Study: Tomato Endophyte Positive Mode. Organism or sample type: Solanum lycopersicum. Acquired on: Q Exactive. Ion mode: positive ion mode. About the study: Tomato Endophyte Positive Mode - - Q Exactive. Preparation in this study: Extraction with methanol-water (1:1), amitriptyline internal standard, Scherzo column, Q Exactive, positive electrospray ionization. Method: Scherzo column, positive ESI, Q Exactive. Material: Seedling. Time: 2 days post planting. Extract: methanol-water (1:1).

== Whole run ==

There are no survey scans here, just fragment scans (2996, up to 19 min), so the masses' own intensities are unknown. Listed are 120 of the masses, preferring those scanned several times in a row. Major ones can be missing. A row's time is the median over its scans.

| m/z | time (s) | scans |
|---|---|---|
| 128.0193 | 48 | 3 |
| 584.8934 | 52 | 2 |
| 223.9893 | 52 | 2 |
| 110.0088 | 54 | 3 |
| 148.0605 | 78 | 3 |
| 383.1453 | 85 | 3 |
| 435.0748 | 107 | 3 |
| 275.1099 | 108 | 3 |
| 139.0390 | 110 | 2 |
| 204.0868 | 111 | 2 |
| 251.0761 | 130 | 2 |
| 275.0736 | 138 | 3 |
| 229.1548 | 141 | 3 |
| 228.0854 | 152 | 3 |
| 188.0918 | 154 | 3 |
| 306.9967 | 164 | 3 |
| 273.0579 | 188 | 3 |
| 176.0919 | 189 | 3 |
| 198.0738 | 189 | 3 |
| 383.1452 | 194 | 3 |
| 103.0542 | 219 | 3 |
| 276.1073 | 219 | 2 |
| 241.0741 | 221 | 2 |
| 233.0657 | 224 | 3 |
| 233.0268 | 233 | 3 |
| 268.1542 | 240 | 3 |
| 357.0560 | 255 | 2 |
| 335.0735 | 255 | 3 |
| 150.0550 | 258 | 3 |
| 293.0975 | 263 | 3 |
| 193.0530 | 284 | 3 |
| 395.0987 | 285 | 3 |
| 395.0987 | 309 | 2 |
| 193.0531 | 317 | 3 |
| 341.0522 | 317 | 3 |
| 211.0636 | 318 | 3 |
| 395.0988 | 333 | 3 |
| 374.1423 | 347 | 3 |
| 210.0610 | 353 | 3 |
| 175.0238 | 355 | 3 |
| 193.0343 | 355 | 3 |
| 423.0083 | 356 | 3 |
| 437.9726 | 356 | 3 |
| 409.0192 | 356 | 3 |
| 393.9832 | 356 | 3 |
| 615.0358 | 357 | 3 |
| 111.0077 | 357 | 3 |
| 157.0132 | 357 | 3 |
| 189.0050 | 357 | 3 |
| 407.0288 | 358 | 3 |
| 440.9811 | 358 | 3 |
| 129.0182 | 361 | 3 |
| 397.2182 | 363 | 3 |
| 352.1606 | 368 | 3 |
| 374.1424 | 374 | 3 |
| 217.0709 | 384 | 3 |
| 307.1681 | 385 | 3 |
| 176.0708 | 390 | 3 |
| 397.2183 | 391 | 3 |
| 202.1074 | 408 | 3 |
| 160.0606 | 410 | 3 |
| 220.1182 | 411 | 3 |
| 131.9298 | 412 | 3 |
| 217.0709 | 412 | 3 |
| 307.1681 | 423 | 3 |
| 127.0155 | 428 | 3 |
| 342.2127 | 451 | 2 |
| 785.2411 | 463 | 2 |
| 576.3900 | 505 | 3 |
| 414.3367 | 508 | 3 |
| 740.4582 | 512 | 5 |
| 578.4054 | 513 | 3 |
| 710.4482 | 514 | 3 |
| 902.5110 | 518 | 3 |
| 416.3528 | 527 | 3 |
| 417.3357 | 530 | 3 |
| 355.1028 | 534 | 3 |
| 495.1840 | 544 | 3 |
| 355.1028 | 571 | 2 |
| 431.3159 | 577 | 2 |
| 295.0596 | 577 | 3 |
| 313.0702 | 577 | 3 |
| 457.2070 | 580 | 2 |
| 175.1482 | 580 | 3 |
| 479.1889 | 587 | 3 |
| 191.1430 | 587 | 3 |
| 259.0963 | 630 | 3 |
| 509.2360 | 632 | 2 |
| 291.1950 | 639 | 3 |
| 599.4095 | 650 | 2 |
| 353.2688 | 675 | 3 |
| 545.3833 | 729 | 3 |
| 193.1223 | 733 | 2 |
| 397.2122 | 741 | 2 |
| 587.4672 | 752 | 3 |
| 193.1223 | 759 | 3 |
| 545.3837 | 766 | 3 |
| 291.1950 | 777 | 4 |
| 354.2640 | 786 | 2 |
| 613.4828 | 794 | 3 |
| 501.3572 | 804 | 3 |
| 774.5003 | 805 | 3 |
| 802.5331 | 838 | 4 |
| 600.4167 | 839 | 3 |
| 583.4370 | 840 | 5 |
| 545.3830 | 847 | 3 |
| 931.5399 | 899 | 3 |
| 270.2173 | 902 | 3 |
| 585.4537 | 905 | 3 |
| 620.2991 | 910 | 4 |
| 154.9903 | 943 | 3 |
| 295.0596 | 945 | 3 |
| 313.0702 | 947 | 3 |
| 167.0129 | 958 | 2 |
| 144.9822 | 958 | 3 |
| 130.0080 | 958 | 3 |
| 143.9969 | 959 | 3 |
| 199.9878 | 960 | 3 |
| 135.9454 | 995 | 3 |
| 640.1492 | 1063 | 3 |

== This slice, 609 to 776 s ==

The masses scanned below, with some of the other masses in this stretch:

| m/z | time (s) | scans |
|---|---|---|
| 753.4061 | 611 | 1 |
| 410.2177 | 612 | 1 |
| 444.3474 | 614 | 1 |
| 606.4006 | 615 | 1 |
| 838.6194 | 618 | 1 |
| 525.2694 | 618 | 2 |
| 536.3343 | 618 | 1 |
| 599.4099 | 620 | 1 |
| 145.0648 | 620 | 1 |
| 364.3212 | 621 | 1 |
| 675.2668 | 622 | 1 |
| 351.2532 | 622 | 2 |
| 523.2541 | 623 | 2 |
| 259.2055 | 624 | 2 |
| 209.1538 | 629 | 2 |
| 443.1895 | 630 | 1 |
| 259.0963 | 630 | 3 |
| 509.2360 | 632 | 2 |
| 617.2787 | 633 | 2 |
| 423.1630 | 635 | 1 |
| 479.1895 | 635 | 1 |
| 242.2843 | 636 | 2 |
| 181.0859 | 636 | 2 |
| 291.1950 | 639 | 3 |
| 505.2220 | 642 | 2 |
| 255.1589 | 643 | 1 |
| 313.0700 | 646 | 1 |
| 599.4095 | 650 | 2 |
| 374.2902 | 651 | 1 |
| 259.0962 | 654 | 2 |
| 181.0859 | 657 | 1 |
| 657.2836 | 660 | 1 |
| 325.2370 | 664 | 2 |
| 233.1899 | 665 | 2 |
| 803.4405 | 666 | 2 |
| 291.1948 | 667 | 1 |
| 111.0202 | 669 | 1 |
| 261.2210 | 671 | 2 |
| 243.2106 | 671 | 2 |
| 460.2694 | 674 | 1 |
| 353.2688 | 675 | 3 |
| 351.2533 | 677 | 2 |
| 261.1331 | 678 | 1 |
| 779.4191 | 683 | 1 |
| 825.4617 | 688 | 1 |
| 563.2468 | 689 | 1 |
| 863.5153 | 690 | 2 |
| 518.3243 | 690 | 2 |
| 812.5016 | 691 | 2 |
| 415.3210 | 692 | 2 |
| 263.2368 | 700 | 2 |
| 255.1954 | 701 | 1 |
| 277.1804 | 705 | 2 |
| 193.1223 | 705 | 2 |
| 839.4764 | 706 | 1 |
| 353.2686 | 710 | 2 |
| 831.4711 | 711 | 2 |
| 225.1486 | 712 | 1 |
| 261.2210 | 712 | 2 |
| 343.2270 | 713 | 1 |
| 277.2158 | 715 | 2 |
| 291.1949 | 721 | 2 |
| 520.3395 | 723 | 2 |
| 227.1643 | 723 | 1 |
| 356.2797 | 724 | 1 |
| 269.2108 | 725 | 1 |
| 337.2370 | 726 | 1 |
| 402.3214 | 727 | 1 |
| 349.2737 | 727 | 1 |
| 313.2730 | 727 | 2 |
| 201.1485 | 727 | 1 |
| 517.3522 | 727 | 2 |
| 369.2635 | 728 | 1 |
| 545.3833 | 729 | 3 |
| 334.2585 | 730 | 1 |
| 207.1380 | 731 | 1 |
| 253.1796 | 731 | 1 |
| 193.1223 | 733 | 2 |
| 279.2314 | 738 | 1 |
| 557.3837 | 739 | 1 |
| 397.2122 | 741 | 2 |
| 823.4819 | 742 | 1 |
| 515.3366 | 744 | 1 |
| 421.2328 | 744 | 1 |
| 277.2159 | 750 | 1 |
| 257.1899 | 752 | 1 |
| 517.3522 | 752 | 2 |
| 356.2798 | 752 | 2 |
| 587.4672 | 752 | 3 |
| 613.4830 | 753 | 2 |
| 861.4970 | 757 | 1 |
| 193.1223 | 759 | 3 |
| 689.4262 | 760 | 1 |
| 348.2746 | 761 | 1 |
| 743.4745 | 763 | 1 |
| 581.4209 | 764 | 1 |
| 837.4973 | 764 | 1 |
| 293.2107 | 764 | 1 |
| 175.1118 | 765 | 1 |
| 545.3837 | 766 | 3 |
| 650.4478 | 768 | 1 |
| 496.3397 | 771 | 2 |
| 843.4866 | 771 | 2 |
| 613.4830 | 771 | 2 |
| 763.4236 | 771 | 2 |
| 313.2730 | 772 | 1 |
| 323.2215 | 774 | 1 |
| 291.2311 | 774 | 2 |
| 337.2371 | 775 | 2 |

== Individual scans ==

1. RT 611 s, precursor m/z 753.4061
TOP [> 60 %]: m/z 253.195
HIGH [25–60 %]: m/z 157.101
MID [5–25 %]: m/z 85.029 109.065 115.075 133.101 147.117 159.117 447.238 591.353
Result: C39H61O14+; most likely C39H60O14 as [M+H]+. No structure assigned. (p = 0.86).
Peaks: 591.353 = C33H51O9+; 447.238 = C25H35O7+; 253.195 = C19H25+; 159.117 = C12H15+; 157.101 = C12H13+; 147.117 = C11H15+; 133.101 = C10H13+; 115.075 = C6H11O2+; 109.065 = C7H9O+; 85.029 = C4H5O2+

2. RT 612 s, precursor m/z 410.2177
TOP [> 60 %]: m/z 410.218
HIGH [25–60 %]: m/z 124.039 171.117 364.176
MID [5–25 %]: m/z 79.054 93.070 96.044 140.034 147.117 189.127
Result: Precursor loses C2H6O to 364.176. Formula candidates: C21H32NO7+ 0.88. Under C21H32NO7+: assigned product ions: 364.176 C19H26NO6+, 189.127 C13H17O+, 171.117 C13H15+, 147.117 C11H15+, 93.070 C7H9+, 79.054 C6H7+.

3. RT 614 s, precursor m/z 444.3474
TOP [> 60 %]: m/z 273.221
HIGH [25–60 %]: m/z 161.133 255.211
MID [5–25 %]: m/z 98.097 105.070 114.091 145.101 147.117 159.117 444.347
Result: [M+H]+ of C28H45NO3; a weak lead is CC1CCC2(OC3CC4C5CCC6CC(O)CCC6(C)C5CCC4(C)C3C2C)N(C=O)C1 or something close to it. (p = 0.51).
Ranked candidates for C28H45NO3 [M+H]+: CC1CCC2(OC3CC4C5CCC6CC(O)CCC6(C)C5CCC4(C)C3C2C)N(C=O)C1: 33%; CC1CCC2(NC1)OC1CC3C4CCC5CC(OC=O)CCC5(C)C4CCC3(C)C1C2C (in silico): 5%; other: 62%
Peaks: 444.347 = C28H46NO3+ (precursor); 273.221 = C19H29O+; 255.211 = C19H27+; 161.133 = C12H17+; 159.117 = C12H15+; 147.117 = C11H15+; 145.101 = C11H13+; 114.091 = C6H12NO+; 105.070 = C8H9+; 98.097 = C6H12N+

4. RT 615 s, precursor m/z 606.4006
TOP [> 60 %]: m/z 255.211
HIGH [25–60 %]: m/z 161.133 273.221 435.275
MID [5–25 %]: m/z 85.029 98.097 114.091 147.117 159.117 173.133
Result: C34H56NO8+; most likely C34H55NO8 as [M+H]+. No structure assigned. (p = 0.83). Class: Steroids and steroid derivatives.
Ranked candidates for C34H55NO8 [M+H]+: CC1CCC2(OC3CC4C5CCC6CC(OC7OC(CO)C(O)C(O)C7O)CCC6(C)C5CCC4(C)C3C2C)N(C=O)C1 (in silico): 12%; CC(CCC1(C#N)OC2CC3C4CCC5CC(O)CCC5(C)C4CCC3(C)C2C1C)COC1OC(CO)C(O)C(O)C1O: 9%; CC1CCC2(OC3CC4C5CCC6CC(O)CCC6(C)C5CCC4(C)C3C2C)C(=NC2OC(CO)C(O)C(O)C2O)OC1: 4%; other: 75%
Peaks: 435.275 = C25H39O6+; 273.221 = C19H29O+; 255.211 = C19H27+; 173.133 = C13H17+; 161.133 = C12H17+; 159.117 = C12H15+; 147.117 = C11H15+; 114.091 = C6H12NO+; 98.097 = C6H12N+; 85.029 = C4H5O2+

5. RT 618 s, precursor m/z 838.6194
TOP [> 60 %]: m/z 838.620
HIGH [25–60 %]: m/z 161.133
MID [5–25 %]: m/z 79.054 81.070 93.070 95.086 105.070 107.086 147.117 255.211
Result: Low-mass fragments fit 161.133 C12H17+, 147.117 C11H15+, 107.086 C8H11+, 105.070 C8H9+, 95.086 C7H11+, 93.070 C7H9+, 81.070 C6H9+, 79.054 C6H7+.

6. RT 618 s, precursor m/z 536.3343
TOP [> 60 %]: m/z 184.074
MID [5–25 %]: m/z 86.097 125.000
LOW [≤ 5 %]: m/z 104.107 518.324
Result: A weak lead: LPC 18:2;O, C26H50NO8P, [M+H]+. (p = 0.93).
Peaks: 184.074 = C5H15NO4P+; 125.000 = C2H6O4P+; 86.097 = C5H12N+

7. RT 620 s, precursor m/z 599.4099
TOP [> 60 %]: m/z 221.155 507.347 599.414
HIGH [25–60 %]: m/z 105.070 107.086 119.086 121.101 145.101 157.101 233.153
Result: Low-mass fragments fit 157.101 C12H13+, 145.101 C11H13+, 121.101 C9H13+, 119.086 C9H11+, 107.086 C8H11+, 105.070 C8H9+.

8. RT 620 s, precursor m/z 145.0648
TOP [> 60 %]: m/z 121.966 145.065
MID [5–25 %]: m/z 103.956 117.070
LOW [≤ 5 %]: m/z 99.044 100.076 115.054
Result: The ion is C10H9O+. Some main peaks are unassigned, so the spectrum may be mixed.

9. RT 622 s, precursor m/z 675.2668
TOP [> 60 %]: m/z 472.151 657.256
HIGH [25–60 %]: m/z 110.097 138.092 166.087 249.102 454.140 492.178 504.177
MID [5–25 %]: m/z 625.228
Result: C35H39N4O10+; most likely C35H38N4O10 as [M+H]+. No structure assigned. (p = 0.88).
Peaks: 657.256 = C35H37N4O9+ loss of H2O; 625.228 = C34H33N4O8+; 504.177 = C27H26N3O7+; 492.178 = C26H26N3O7+; 472.151 = C26H22N3O6+; 454.140 = C26H20N3O5+; 249.102 = C16H13N2O+; 166.087 = C9H12NO2+; 138.092 = C8H12NO+; 110.097 = C7H12N+

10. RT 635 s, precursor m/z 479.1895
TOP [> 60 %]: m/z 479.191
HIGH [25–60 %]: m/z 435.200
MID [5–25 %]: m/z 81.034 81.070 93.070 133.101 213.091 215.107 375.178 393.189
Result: Ion formula probably C22H32NaO10+. (p = 0.53).
Peaks: 479.191 = C22H32NaO10+ (precursor); 435.200 = C21H32NaO8+ loss of CO2; 393.189 = C19H30NaO7+ loss of C3H2O3; 375.178 = C19H28NaO6+; 215.107 = C14H15O2+; 213.091 = C14H13O2+; 133.101 = C10H13+; 93.070 = C7H9+; 81.070 = C6H9+; 81.034 = C5H5O+

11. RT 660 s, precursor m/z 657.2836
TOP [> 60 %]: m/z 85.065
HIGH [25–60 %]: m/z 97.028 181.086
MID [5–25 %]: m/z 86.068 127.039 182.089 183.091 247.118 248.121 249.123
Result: Low-mass fragments fit 127.039 C6H7O3+, 97.028 C5H5O2+, 85.065 C5H9O+.

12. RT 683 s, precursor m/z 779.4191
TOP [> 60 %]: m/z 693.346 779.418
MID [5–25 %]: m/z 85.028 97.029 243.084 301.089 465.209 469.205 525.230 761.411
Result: C39H64NaO14+; most likely C39H64O14 as [M+Na]+. No structure assigned. (p = 0.77).
Peaks: 779.418 = C39H64NaO14+ (precursor); 761.411 = C39H62NaO13+ loss of H2O; 525.230 = C24H38NaO11+; 469.205 = C21H34NaO10+; 465.209 = C22H34NaO9+; 301.089 = C11H18NaO8+; 243.084 = C9H16NaO6+; 97.029 = C5H5O2+; 85.028 = C4H5O2+

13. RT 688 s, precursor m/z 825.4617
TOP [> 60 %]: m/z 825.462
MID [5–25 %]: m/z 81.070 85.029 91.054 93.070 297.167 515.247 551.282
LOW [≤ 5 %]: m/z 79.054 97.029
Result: Low-mass fragments fit 97.029 C5H5O2+, 93.070 C7H9+, 91.054 C7H7+, 85.029 C4H5O2+, 81.070 C6H9+, 79.054 C6H7+.

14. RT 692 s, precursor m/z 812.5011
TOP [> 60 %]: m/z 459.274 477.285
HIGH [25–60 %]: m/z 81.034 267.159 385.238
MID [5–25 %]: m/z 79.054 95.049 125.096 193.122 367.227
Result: Low-mass fragments fit 125.096 C8H13O+, 95.049 C6H7O+, 81.034 C5H5O+, 79.054 C6H7+.

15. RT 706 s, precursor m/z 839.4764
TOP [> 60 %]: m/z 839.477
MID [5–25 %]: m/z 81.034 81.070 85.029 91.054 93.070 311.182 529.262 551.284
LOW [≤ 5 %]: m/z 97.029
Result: Low-mass fragments fit 97.029 C5H5O2+, 93.070 C7H9+, 91.054 C7H7+, 85.029 C4H5O2+, 81.070 C6H9+, 81.034 C5H5O+.

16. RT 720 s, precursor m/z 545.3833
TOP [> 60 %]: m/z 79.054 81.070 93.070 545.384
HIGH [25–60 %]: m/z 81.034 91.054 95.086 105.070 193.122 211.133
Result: The ion is C33H53O6+. (p = 0.94).
Peaks: 545.384 = C33H53O6+ (precursor); 211.133 = C12H19O3+; 193.122 = C12H17O2+; 105.070 = C8H9+; 95.086 = C7H11+; 93.070 = C7H9+; 91.054 = C7H7+; 81.070 = C6H9+; 81.034 = C5H5O+; 79.054 = C6H7+

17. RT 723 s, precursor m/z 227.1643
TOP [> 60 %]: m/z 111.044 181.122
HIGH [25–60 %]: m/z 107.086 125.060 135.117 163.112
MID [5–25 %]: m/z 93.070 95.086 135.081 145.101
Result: The ion is C13H23O3+. (p = 0.99).
Peaks: 181.122 = C11H17O2+ loss of C2H6O; 163.112 = C11H15O+; 145.101 = C11H13+; 135.117 = C10H15+ loss of C3H8O3; 125.060 = C7H9O2+; 111.044 = C6H7O2+; 107.086 = C8H11+; 95.086 = C7H11+; 93.070 = C7H9+

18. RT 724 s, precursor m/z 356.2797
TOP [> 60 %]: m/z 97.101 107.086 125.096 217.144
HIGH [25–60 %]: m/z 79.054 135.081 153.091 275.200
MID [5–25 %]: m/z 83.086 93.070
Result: The ion is C20H38NO4+. (p = 0.91).
Peaks: 275.200 = C18H27O2+; 217.144 = C11H21O4+; 153.091 = C9H13O2+; 135.081 = C9H11O+; 125.096 = C8H13O+; 107.086 = C8H11+; 97.101 = C7H13+; 93.070 = C7H9+; 83.086 = C6H11+; 79.054 = C6H7+

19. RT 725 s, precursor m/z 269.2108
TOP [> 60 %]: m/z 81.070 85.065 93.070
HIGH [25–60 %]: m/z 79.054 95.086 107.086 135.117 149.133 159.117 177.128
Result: Ion formula probably C16H29O3+. (p = 0.86).
Peaks: 149.133 = C11H17+; 135.117 = C10H15+; 107.086 = C8H11+; 95.086 = C7H11+; 93.070 = C7H9+; 85.065 = C5H9O+; 81.070 = C6H9+; 79.054 = C6H7+

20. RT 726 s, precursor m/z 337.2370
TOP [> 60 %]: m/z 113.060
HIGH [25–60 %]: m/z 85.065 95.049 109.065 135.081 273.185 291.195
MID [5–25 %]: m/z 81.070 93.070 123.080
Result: The ion is C20H33O4+. (p = 0.99).
Peaks: 291.195 = C18H27O3+ loss of C2H6O; 273.185 = C18H25O2+; 135.081 = C9H11O+; 123.080 = C8H11O+; 113.060 = C6H9O2+; 109.065 = C7H9O+; 95.049 = C6H7O+; 93.070 = C7H9+; 85.065 = C5H9O+; 81.070 = C6H9+

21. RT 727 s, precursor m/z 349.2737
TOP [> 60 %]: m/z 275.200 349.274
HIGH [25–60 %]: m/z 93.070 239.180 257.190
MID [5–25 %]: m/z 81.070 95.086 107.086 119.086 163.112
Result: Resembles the [M+H-2H2O]+ spectrum of FA 18:2;O3 (m/z 293.2111); the precursor differs by +C4H8. 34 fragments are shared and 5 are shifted. Ion formula C22H37O3+. Most simply C4H8 more (longer chain), position undetermined. Treat the relationship as a lead only.
Peaks: 349.274 = C22H37O3+ (precursor); 275.200 = C18H27O2+ loss of C4H10O; 163.112 = C11H15O+; 119.086 = C9H11+; 107.086 = C8H11+; 95.086 = C7H11+; 93.070 = C7H9+; 81.070 = C6H9+

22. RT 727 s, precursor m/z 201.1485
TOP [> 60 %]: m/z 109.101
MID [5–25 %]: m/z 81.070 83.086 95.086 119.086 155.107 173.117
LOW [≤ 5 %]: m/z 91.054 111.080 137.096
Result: The ion is C11H21O3+. (p = 1.00).
Peaks: 173.117 = C9H17O3+ loss of C2H4; 155.107 = C9H15O2+ loss of C2H6O; 137.096 = C9H13O+; 119.086 = C9H11+; 109.101 = C8H13+ loss of C3H8O3; 95.086 = C7H11+; 91.054 = C7H7+; 83.086 = C6H11+; 81.070 = C6H9+

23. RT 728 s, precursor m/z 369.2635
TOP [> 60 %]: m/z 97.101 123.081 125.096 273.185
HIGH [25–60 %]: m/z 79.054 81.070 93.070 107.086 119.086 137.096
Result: C21H37O5+; most likely C21H36O5 as [M+H]+. No structure assigned. (p = 0.83).
Peaks: 273.185 = C18H25O2+; 137.096 = C9H13O+; 125.096 = C8H13O+; 123.081 = C8H11O+; 119.086 = C9H11+; 107.086 = C8H11+; 97.101 = C7H13+; 93.070 = C7H9+; 81.070 = C6H9+; 79.054 = C6H7+

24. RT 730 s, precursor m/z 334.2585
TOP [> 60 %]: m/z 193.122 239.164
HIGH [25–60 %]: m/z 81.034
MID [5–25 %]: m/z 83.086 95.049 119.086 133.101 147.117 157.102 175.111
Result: Formula candidates: C17H36NO5+ 0.64. If right, neutral C17H32O5, [M+NH4]+. Under C17H36NO5+: assigned ions: 239.164 C14H23O3+, 175.111 C12H15O+, 157.102 C12H13+, 147.117 C11H15+, 133.101 C10H13+, 119.086 C9H11+, 95.049 C6H7O+, 83.086 C6H11+, 81.034 C5H5O+.

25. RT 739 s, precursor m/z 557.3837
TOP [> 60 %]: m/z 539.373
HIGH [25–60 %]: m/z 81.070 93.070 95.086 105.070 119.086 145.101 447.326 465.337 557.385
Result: The ion is C34H53O6+. (p = 1.00).
Peaks: 557.385 = C34H53O6+ (precursor); 539.373 = C34H51O5+ loss of H2O; 465.337 = C31H45O3+ loss of C3H8O3; 447.326 = C31H43O2+; 145.101 = C11H13+; 119.086 = C9H11+; 105.070 = C8H9+; 95.086 = C7H11+; 93.070 = C7H9+; 81.070 = C6H9+

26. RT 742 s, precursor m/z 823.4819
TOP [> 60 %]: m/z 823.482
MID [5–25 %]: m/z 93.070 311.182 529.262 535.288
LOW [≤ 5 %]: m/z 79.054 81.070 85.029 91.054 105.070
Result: Ion formula probably C42H72NaO14+. (p = 0.55).
Peaks: 823.482 = C42H72NaO14+ (precursor); 535.288 = C27H44NaO9+; 529.262 = C24H42NaO11+; 311.182 = C15H28NaO5+; 105.070 = C8H9+; 93.070 = C7H9+; 91.054 = C7H7+; 85.029 = C4H5O2+; 81.070 = C6H9+; 79.054 = C6H7+

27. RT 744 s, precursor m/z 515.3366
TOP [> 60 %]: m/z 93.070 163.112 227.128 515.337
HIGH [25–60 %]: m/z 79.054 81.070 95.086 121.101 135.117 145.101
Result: The ion is C31H47O6+. (p = 0.93).
Peaks: 515.337 = C31H47O6+ (precursor); 227.128 = C12H19O4+; 163.112 = C11H15O+; 145.101 = C11H13+; 135.117 = C10H15+; 121.101 = C9H13+; 95.086 = C7H11+; 93.070 = C7H9+; 81.070 = C6H9+; 79.054 = C6H7+

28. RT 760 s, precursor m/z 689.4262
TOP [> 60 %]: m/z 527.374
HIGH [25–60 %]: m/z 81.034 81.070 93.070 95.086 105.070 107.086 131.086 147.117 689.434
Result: Precursor loses C6H10O5 to 527.374. Formula candidates: C39H61O10+ 0.89. If right, neutral C39H60O10, [M+H]+. Under C39H61O10+: fragments: 527.374 C33H51O5+, 147.117 C11H15+, 131.086 C10H11+, 107.086 C8H11+, 105.070 C8H9+, 95.086 C7H11+, 93.070 C7H9+, 81.070 C6H9+, 81.034 C5H5O+.

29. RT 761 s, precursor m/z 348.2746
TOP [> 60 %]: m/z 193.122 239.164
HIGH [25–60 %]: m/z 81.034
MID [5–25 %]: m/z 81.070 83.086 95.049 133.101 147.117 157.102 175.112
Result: Low-mass fragments fit 147.117 C11H15+, 133.101 C10H13+, 95.049 C6H7O+, 83.086 C6H11+, 81.070 C6H9+, 81.034 C5H5O+. Formula candidates: C18H38NO5+ 0.21.

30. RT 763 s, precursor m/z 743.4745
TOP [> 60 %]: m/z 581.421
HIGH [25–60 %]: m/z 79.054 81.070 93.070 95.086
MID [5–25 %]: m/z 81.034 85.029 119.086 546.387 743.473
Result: Precursor loses C6H10O5 to 581.421. Low-mass fragments fit 119.086 C9H11+, 95.086 C7H11+, 93.070 C7H9+, 85.029 C4H5O2+, 81.070 C6H9+, 81.034 C5H5O+, 79.054 C6H7+. Formula candidates: C43H67O10+ 0.31.

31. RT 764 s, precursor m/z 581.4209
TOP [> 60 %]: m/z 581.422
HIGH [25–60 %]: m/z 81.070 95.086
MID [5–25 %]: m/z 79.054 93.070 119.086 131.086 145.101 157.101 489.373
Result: Level 4: C37H57O5+.
Peaks: 581.422 = C37H57O5+ (precursor); 489.373 = C34H49O2+ loss of C3H8O3; 157.101 = C12H13+; 145.101 = C11H13+; 131.086 = C10H11+; 119.086 = C9H11+; 95.086 = C7H11+; 93.070 = C7H9+; 81.070 = C6H9+; 79.054 = C6H7+

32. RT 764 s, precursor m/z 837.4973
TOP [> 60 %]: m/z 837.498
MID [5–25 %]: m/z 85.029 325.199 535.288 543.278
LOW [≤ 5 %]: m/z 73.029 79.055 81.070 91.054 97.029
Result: Low-mass fragments fit 97.029 C5H5O2+, 91.054 C7H7+, 85.029 C4H5O2+, 81.070 C6H9+, 79.055 C6H7+, 73.029 C3H5O2+.

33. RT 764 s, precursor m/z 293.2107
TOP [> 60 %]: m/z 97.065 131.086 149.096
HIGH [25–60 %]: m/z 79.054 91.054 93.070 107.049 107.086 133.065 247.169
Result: The ion is C18H29O3+. (p = 0.97).
Peaks: 247.169 = C16H23O2+ loss of C2H6O; 149.096 = C10H13O+; 133.065 = C9H9O+; 131.086 = C10H11+; 107.086 = C8H11+; 107.049 = C7H7O+; 97.065 = C6H9O+; 93.070 = C7H9+; 91.054 = C7H7+; 79.054 = C6H7+

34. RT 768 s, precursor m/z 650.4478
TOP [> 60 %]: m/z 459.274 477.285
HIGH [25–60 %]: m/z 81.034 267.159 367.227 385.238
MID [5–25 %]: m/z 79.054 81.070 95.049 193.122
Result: Low-mass fragments fit 95.049 C6H7O+, 81.070 C6H9+, 81.034 C5H5O+, 79.054 C6H7+.

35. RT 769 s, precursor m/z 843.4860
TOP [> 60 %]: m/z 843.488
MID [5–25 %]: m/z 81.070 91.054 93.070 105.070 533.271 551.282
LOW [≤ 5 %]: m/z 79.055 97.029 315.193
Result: C45H72NaO13+; most likely C45H72O13 as [M+Na]+. No structure assigned. A better scan would help confirm this. (p = 0.86).
Peaks: 843.488 = C45H72NaO13+ (precursor); 551.282 = C27H44NaO10+; 533.271 = C27H42NaO9+; 315.193 = C18H28NaO3+; 105.070 = C8H9+; 97.029 = C5H5O2+; 93.070 = C7H9+; 91.054 = C7H7+; 81.070 = C6H9+; 79.055 = C6H7+

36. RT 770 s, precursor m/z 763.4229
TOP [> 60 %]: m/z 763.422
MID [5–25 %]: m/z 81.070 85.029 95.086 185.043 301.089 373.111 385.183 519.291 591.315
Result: C39H64NaO13+; most likely C39H64O13 as [M+Na]+. No structure assigned. (p = 0.73).
Peaks: 763.422 = C39H64NaO13+ (precursor); 519.291 = C27H44NaO8+; 385.183 = C17H30NaO8+; 373.111 = C14H22NaO10+; 301.089 = C11H18NaO8+; 185.043 = C6H10NaO5+; 95.086 = C7H11+; 85.029 = C4H5O2+; 81.070 = C6H9+

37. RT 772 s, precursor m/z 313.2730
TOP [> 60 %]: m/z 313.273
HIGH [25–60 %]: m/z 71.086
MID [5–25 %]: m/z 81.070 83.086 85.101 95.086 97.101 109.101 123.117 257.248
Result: A weak lead: MG 16:0, C19H38O4, [M+H-H2O]+. (p = 0.62).
Peaks: 313.273 = C19H37O3+ (precursor); 257.248 = C16H33O2+ loss of C3H4O; 123.117 = C9H15+; 109.101 = C8H13+; 97.101 = C7H13+; 95.086 = C7H11+; 85.101 = C6H13+; 83.086 = C6H11+; 81.070 = C6H9+; 71.086 = C5H11+

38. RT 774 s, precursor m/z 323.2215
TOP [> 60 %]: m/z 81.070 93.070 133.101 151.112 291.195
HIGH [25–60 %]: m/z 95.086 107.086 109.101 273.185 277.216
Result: A weak lead: FA 18:4;O2 methyl ester, C19H30O4, [M+H]+. (p = 0.51).
Peaks: 291.195 = C18H27O3+ loss of CH4O; 277.216 = C18H29O2+ loss of CH2O2; 273.185 = C18H25O2+; 151.112 = C10H15O+; 133.101 = C10H13+; 109.101 = C8H13+; 107.086 = C8H11+; 95.086 = C7H11+; 93.070 = C7H9+; 81.070 = C6H9+

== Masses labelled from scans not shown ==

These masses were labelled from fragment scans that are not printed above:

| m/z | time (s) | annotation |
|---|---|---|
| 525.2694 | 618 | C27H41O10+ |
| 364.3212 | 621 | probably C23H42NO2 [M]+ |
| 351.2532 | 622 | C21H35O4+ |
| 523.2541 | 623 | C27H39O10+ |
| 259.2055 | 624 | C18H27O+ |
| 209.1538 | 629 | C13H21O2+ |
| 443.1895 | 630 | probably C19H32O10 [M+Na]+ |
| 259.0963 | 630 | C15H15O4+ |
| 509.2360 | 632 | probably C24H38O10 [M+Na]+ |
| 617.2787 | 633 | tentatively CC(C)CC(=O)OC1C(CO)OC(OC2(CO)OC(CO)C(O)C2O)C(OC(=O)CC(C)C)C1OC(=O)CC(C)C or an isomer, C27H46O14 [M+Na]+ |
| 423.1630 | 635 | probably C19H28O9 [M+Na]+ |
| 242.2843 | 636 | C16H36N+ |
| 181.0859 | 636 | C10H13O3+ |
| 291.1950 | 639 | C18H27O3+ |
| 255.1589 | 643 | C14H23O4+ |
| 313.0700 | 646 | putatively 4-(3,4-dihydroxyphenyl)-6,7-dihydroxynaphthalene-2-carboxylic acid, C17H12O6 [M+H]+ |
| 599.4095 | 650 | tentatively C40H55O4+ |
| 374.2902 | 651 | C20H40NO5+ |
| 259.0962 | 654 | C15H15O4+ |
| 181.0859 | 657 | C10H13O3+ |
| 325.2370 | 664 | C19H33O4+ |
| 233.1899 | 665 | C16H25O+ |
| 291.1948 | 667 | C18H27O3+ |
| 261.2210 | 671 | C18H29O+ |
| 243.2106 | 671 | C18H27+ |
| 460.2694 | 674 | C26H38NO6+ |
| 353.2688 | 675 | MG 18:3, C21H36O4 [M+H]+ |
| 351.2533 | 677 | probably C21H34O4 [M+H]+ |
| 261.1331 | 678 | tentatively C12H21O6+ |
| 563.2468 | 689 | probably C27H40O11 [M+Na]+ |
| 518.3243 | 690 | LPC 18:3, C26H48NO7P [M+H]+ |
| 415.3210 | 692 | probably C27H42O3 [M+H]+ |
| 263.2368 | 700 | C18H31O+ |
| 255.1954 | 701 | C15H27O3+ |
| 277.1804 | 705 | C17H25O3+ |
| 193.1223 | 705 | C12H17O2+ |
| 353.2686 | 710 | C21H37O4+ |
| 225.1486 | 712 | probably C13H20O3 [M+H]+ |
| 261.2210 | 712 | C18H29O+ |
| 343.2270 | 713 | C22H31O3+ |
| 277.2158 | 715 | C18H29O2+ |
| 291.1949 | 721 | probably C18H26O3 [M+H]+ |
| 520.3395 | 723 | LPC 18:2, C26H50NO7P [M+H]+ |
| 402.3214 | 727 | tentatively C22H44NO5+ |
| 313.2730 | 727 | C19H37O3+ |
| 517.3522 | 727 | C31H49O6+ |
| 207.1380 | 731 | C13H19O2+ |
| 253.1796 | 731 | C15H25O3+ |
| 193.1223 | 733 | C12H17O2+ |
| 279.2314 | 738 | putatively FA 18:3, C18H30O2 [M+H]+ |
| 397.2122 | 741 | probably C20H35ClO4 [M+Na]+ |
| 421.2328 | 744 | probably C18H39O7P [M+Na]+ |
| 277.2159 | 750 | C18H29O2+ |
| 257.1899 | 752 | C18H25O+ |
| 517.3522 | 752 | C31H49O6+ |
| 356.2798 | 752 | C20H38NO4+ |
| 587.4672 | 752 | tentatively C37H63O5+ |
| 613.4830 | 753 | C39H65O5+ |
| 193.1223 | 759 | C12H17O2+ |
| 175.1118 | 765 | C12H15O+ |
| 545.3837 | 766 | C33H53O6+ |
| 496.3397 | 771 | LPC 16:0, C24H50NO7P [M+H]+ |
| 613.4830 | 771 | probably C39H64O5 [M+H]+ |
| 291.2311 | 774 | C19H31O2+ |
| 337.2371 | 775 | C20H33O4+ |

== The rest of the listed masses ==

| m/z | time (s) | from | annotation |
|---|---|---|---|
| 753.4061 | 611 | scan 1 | probably C39H60O14 [M+H]+ |
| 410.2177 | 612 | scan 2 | no label |
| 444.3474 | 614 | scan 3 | tentatively CC1CCC2(OC3CC4C5CCC6CC(O)CCC6(C)C5CCC4(C)C3C2C)N(C=O)C1 or an isomer, C28H45NO3 [M+H]+ |
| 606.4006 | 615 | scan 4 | probably C34H55NO8 [M+H]+ |
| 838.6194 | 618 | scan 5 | no label |
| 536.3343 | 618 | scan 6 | tentatively LPC 18:2;O, C26H50NO8P [M+H]+ |
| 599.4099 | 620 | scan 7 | no label |
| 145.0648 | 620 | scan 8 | probably C10H9O+ (the spectrum may be mixed) |
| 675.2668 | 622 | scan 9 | probably C35H38N4O10 [M+H]+ |
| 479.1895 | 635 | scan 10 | tentatively C22H32NaO10+ |
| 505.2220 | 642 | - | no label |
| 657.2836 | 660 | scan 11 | no label |
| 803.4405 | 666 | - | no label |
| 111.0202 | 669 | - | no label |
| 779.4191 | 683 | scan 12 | probably C39H64O14 [M+Na]+ |
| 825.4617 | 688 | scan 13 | no label |
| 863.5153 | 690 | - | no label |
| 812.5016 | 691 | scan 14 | no label |
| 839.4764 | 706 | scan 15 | no label |
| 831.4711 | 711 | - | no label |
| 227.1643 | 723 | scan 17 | C13H23O3+ |
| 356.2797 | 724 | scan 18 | C20H38NO4+ |
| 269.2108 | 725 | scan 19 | tentatively C16H29O3+ |
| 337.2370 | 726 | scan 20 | C20H33O4+ |
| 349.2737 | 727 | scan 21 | C22H37O3+ |
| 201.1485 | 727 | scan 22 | C11H21O3+ |
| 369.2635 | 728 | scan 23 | probably C21H36O5 [M+H]+ |
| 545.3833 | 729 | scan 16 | C33H53O6+ |
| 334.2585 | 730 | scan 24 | no label |
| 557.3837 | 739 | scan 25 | C34H53O6+ |
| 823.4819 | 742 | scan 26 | tentatively C42H72NaO14+ |
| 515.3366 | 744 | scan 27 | C31H47O6+ |
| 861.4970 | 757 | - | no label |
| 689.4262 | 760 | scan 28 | no label |
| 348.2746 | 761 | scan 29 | no label |
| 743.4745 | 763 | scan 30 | no label |
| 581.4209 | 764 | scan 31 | C37H57O5+ |
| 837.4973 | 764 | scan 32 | no label |
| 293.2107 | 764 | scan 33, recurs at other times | C18H29O3+ (perhaps background, or a peak's tail) |
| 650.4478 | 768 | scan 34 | no label |
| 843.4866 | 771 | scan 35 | probably C45H72O13 [M+Na]+ |
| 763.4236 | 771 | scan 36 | probably C39H64O13 [M+Na]+ |
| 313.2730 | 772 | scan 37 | tentatively MG 16:0, C19H38O4 [M+H-H2O]+ |
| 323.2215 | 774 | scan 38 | tentatively FA 18:4;O2 methyl ester, C19H30O4 [M+H]+ |